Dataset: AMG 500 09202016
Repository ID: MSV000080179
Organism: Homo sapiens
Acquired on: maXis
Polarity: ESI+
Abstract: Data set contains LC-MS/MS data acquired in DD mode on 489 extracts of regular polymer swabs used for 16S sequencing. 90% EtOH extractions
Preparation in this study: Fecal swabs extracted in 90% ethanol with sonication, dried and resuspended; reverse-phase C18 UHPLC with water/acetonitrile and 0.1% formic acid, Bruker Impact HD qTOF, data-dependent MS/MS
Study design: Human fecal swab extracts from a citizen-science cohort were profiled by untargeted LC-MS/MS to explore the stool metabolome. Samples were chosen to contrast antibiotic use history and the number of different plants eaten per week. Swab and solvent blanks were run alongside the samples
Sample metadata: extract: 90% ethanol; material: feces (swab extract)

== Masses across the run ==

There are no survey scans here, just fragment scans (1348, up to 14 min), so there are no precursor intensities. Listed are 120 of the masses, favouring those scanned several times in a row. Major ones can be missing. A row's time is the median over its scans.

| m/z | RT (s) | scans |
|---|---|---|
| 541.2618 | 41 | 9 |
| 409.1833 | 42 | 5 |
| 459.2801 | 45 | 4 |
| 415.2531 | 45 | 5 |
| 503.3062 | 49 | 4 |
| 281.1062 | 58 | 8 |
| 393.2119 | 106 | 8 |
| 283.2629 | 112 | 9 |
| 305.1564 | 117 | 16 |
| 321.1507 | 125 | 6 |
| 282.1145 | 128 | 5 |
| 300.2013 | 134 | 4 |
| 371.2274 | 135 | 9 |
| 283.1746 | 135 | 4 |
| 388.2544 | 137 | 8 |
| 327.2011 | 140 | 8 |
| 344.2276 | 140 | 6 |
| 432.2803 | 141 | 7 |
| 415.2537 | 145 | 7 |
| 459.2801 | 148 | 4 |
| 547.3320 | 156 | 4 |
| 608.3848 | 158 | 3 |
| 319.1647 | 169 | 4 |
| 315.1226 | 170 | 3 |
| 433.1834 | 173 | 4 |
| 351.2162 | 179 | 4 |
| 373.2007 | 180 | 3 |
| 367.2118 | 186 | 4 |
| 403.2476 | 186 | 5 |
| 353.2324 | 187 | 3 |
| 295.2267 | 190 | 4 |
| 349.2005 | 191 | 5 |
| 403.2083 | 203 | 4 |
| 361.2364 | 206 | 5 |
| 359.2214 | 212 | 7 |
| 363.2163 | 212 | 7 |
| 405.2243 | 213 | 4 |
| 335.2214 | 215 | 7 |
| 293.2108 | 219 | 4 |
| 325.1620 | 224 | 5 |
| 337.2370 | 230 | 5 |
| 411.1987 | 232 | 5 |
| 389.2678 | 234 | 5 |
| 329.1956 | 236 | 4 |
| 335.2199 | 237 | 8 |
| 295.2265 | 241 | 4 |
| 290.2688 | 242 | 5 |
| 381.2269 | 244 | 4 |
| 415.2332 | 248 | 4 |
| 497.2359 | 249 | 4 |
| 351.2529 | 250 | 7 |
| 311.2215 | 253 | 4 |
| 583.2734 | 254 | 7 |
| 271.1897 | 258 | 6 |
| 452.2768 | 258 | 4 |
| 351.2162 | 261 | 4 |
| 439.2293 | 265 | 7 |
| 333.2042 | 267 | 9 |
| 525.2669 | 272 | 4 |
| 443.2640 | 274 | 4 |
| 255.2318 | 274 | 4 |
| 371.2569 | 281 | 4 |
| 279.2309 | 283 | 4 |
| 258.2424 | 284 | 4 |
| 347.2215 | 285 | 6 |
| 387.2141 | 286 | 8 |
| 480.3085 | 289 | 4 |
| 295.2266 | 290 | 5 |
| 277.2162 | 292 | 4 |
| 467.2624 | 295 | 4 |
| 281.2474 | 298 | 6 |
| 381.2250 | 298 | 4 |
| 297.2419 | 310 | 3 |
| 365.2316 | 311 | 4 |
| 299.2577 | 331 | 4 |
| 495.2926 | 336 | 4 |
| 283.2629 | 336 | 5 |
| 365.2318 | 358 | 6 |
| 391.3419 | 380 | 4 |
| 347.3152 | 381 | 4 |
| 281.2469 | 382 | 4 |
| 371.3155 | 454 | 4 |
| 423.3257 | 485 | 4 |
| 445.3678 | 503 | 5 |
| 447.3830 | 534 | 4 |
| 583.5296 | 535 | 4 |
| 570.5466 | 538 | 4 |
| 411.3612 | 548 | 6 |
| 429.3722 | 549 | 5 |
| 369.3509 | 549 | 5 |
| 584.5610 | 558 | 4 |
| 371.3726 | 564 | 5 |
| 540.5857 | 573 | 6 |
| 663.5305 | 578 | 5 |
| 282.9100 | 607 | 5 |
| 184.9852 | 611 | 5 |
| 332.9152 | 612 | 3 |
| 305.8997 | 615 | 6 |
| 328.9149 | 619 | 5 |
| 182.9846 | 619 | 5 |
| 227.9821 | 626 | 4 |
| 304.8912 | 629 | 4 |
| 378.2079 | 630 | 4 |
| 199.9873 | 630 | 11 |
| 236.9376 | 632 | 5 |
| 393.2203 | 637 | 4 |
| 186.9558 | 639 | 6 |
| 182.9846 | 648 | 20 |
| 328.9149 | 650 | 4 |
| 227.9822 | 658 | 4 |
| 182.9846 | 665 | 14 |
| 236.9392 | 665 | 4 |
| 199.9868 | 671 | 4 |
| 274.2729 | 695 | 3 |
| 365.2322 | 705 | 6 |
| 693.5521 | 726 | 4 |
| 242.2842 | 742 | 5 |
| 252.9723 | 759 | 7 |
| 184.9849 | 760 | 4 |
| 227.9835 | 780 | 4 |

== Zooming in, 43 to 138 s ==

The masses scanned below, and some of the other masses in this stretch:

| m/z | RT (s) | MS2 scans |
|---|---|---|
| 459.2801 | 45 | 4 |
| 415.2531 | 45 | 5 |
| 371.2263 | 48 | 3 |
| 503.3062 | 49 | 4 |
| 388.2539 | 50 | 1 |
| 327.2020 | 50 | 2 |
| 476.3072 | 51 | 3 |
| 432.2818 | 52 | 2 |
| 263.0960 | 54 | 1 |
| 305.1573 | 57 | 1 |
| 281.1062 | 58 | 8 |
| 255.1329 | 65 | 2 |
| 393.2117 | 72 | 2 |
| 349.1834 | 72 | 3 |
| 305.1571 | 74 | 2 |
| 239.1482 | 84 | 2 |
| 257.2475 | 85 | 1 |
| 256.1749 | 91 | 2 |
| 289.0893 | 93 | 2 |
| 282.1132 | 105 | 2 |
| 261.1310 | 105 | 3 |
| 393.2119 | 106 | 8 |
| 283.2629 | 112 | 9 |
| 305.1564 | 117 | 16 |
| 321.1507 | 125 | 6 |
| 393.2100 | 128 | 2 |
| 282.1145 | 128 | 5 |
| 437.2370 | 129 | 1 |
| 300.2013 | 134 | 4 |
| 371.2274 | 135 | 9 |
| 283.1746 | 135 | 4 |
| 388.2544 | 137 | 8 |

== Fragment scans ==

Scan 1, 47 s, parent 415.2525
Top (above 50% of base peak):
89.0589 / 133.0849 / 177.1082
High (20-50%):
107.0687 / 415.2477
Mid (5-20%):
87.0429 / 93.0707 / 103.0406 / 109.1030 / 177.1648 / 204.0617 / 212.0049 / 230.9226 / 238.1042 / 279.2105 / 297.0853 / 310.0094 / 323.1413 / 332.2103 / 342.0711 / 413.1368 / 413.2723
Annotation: Composition C18H39O10+; not identified further. Possibly formed in the source.
Assigned peaks:
- 87.0429 C4H7O2+
- 89.0589 C4H9O2+
- 107.0687 C4H11O3+
- 133.0849 C6H13O3+
- 415.2477 precursor

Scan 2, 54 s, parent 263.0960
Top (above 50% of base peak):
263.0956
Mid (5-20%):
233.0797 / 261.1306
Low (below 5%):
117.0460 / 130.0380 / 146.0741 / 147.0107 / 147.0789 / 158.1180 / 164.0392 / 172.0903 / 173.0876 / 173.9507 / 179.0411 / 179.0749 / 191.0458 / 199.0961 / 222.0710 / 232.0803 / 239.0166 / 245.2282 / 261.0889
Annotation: Tentative composition C12H15N4OS+.

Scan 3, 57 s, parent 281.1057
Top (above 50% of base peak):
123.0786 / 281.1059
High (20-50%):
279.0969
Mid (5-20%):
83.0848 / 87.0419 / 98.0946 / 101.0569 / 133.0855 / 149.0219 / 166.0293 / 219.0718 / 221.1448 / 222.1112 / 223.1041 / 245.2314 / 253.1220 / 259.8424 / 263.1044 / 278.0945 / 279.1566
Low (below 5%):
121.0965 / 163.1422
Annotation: Tentative composition C12H17N4O2S+. This ion alone may not settle the call.
Assigned peaks:
- 83.0848 C6H11+
- 121.0965 C4H13N2O2+
- 281.1059 precursor

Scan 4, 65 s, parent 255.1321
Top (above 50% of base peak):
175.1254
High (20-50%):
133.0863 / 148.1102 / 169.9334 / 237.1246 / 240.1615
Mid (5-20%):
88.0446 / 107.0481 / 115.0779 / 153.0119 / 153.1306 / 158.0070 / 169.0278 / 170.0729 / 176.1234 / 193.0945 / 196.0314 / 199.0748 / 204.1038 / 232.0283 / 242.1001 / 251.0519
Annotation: Tentative composition C12H19N2O4+. This scan alone may not settle the call. Some main peaks are unassigned, so the spectrum may be mixed.

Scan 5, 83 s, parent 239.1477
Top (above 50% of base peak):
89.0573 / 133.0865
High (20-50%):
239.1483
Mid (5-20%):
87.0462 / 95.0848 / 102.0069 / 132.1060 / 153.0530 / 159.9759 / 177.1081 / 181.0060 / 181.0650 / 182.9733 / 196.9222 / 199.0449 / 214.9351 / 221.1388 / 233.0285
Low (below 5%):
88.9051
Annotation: Tentative composition C10H23O6+. Some main peaks are unassigned, so the spectrum may be mixed.

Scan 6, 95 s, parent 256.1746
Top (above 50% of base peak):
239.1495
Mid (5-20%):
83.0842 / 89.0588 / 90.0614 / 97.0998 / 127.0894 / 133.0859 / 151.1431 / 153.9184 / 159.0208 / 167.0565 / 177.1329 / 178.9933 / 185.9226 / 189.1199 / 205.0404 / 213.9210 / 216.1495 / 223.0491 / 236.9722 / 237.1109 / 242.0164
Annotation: Tentative composition C10H26NO6+. This scan alone may not settle the call.

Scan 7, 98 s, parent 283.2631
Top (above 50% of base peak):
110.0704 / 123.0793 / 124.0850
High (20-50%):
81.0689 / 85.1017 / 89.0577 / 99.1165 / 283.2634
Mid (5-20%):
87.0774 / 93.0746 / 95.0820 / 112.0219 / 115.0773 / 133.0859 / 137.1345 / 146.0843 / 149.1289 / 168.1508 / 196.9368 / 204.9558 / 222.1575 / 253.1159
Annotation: Tentative composition C18H35O2+. Some main peaks are unassigned, so the spectrum may be mixed.

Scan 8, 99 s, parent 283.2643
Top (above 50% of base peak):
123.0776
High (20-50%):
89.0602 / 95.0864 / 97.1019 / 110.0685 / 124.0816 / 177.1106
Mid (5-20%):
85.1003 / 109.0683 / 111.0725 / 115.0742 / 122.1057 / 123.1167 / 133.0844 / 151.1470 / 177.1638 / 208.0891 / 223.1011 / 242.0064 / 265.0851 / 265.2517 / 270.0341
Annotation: Tentative composition C18H35O2+. This scan alone may not settle the call. Some main peaks are unassigned, so the spectrum may be mixed.

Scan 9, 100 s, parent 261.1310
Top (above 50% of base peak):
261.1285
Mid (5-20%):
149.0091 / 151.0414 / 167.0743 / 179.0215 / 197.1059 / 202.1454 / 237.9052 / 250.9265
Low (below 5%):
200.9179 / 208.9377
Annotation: Composition C10H22NaO6+; not identified further. This ion alone may not settle the call.

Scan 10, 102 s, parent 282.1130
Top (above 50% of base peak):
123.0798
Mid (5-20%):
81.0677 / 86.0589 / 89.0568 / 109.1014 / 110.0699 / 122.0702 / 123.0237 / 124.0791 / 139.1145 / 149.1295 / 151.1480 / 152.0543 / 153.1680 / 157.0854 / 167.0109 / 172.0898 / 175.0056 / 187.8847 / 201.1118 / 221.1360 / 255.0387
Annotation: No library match. Formula: undetermined. Small ions: 157.0854 C8H13O3+, 86.0589 C4H8NO+.

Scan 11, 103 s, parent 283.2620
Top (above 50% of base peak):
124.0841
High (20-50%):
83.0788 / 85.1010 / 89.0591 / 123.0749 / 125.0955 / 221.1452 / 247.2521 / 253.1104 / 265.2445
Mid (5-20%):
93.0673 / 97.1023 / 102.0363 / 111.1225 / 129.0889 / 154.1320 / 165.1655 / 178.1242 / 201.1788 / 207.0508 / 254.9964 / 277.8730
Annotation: Tentative composition C18H35O2+. Some main peaks are unassigned, so the spectrum may be mixed.

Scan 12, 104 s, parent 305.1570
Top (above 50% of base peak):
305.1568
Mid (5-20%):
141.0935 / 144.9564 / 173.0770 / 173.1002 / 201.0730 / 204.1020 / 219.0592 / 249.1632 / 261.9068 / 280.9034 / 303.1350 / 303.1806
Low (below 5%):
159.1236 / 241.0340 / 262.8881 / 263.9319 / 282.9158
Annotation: Tentative composition C12H26NaO7+. This ion alone may not settle the call.

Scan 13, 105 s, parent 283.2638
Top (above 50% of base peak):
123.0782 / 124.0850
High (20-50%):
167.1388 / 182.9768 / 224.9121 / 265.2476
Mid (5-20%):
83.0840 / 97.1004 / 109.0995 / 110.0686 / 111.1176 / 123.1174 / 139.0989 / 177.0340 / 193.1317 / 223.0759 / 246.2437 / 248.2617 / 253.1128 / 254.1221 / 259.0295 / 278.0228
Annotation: Tentative composition C18H35O2+. Some main peaks are unassigned, so the spectrum may be mixed.

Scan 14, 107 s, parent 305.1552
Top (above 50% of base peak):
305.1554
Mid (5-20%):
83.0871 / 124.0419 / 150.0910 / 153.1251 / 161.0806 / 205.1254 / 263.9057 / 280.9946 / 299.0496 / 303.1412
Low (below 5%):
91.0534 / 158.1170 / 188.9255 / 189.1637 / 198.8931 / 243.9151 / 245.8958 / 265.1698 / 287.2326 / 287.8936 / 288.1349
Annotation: Tentative composition C12H26NaO7+. This ion alone may not settle the call.

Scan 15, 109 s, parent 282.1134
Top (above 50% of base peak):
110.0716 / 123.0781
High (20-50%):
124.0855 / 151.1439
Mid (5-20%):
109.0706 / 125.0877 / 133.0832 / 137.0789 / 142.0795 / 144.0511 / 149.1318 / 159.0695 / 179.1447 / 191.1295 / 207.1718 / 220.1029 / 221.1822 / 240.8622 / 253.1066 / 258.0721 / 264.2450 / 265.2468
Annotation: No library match. Formula: undetermined. Small ions: 149.1318 C11H17+.

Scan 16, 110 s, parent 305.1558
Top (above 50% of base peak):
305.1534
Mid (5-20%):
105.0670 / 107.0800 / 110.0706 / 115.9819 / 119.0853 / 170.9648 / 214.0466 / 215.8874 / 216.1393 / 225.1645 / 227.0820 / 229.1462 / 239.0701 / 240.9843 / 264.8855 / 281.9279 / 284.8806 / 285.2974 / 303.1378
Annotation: Tentative composition C12H26NaO7+. This ion alone may not settle the call.

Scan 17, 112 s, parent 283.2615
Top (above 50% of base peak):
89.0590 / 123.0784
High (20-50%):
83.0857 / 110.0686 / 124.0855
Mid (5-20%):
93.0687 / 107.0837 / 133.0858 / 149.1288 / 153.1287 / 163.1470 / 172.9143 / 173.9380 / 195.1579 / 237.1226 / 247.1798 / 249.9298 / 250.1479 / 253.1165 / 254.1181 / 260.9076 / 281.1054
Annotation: Tentative composition C18H35O2+. This scan alone may not settle the call. Some main peaks are unassigned, so the spectrum may be mixed.

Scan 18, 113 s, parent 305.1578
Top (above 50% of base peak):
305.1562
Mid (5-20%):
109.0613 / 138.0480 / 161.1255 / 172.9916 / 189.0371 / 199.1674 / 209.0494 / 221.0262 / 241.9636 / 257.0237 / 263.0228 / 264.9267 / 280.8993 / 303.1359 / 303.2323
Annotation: Tentative composition C12H26NaO7+. This ion alone may not settle the call.

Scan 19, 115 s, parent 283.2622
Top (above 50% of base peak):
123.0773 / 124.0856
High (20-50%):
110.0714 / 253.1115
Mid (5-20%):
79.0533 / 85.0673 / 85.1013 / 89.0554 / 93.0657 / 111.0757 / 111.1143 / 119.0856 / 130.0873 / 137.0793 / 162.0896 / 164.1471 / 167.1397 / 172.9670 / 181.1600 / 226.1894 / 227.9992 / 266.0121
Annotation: Tentative composition C18H35O2+. Some main peaks are unassigned, so the spectrum may be mixed.

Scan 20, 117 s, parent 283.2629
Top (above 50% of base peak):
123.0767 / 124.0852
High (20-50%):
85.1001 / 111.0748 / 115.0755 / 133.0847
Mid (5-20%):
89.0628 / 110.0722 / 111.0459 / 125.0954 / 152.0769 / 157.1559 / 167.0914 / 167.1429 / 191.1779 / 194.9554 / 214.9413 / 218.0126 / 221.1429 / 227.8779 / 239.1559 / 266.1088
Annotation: Tentative composition C18H35O2+. Some main peaks are unassigned, so the spectrum may be mixed.

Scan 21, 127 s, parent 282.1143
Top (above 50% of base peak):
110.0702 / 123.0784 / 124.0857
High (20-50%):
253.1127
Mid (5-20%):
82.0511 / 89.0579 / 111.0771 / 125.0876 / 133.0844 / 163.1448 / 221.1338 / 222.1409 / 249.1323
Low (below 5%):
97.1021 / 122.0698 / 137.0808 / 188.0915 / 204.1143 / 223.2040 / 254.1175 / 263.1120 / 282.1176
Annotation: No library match. Formula: undetermined. Small ions: 124.0857 C6H10N3+, 110.0702 C5H8N3+. Possible markers: 110.0702 (histidine immonium).

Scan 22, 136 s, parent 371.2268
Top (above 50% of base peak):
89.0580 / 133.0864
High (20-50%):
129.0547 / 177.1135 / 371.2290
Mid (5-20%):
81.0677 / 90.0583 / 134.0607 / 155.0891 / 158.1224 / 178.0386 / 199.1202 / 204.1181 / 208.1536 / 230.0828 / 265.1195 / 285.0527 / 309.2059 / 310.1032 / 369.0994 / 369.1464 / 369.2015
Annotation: Composition C16H35O9+; not identified further. This scan alone may not settle the call.

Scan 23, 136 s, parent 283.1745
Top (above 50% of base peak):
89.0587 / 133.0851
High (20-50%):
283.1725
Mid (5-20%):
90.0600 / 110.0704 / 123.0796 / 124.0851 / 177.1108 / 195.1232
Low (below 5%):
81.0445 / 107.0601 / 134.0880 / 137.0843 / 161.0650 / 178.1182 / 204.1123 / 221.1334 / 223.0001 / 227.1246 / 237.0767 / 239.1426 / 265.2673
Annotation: Tentatively Hexaethylene glycol, OCCOCCOCCOCCOCCOCCO (C12H26O7, [M+H]+). This scan alone may not settle the call.
Assigned peaks:
- 89.0587 C4H9O2+
- 123.0796 C8H11O+
- 133.0851 C6H13O3+
- 177.1108 C8H17O4+
- 283.1725 precursor
Ranked candidates for C12H26O7 [M+H]+:
- Hexaethylene glycol, OCCOCCOCCOCCOCCOCCO, p=0.54
- other, p=0.46

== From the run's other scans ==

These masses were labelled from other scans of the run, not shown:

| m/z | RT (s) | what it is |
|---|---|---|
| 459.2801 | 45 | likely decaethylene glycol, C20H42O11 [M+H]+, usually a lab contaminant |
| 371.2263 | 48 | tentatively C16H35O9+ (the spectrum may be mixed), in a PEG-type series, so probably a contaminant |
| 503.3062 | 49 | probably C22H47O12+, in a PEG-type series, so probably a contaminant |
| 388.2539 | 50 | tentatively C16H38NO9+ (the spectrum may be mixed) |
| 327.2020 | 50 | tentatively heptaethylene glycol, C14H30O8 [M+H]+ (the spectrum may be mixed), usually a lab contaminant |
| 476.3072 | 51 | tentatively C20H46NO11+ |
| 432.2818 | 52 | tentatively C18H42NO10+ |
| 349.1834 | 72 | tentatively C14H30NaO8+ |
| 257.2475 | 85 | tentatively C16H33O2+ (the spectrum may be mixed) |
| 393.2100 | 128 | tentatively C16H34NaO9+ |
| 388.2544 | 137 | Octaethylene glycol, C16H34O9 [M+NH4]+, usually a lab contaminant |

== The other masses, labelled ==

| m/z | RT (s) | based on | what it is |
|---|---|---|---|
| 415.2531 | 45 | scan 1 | C18H39O10+, in a PEG-type series, so probably a contaminant |
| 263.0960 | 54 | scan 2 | tentatively C12H15N4OS+ |
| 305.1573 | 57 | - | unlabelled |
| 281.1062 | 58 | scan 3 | tentatively C12H17N4O2S+ |
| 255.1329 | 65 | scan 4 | tentatively C12H19N2O4+ (the spectrum may be mixed) |
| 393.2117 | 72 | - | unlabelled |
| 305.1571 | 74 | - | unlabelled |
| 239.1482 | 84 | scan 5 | tentatively C10H23O6+ (the spectrum may be mixed) |
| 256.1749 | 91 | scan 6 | tentatively C10H26NO6+ |
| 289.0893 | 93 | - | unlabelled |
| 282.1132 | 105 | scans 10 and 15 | unlabelled |
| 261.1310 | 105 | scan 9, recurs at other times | probably C10H22NaO6+ (perhaps background, or a peak's tail) |
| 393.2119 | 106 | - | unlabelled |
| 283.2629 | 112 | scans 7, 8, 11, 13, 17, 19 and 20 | tentatively C18H35O2+ (the spectrum may be mixed) |
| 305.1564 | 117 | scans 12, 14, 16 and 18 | tentatively C12H26NaO7+ |
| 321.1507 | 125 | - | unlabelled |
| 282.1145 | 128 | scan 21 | unlabelled |
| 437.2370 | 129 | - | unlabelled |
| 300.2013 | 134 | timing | probably [M+NH4]+ of the molecule that gives 283.1746 (tentatively Hexaethylene glycol), usually a lab contaminant |
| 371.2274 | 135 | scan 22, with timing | probably [M+H]+ of the molecule that gives 388.2544 (Octaethylene glycol), usually a lab contaminant |
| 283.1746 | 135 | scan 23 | tentatively Hexaethylene glycol, C12H26O7 [M+H]+, usually a lab contaminant |

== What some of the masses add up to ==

- At 135 s, 2 masses probably come from one molecule, tentatively Hexaethylene glycol (C12H26O7), usually a lab contaminant: 283.1746 [M+H]+ and 300.2013 [M+NH4]+.
- At 137 s, 2 masses probably come from one molecule, Octaethylene glycol (C16H34O9), usually a lab contaminant: 388.2544 [M+NH4]+ and 371.2274 [M+H]+.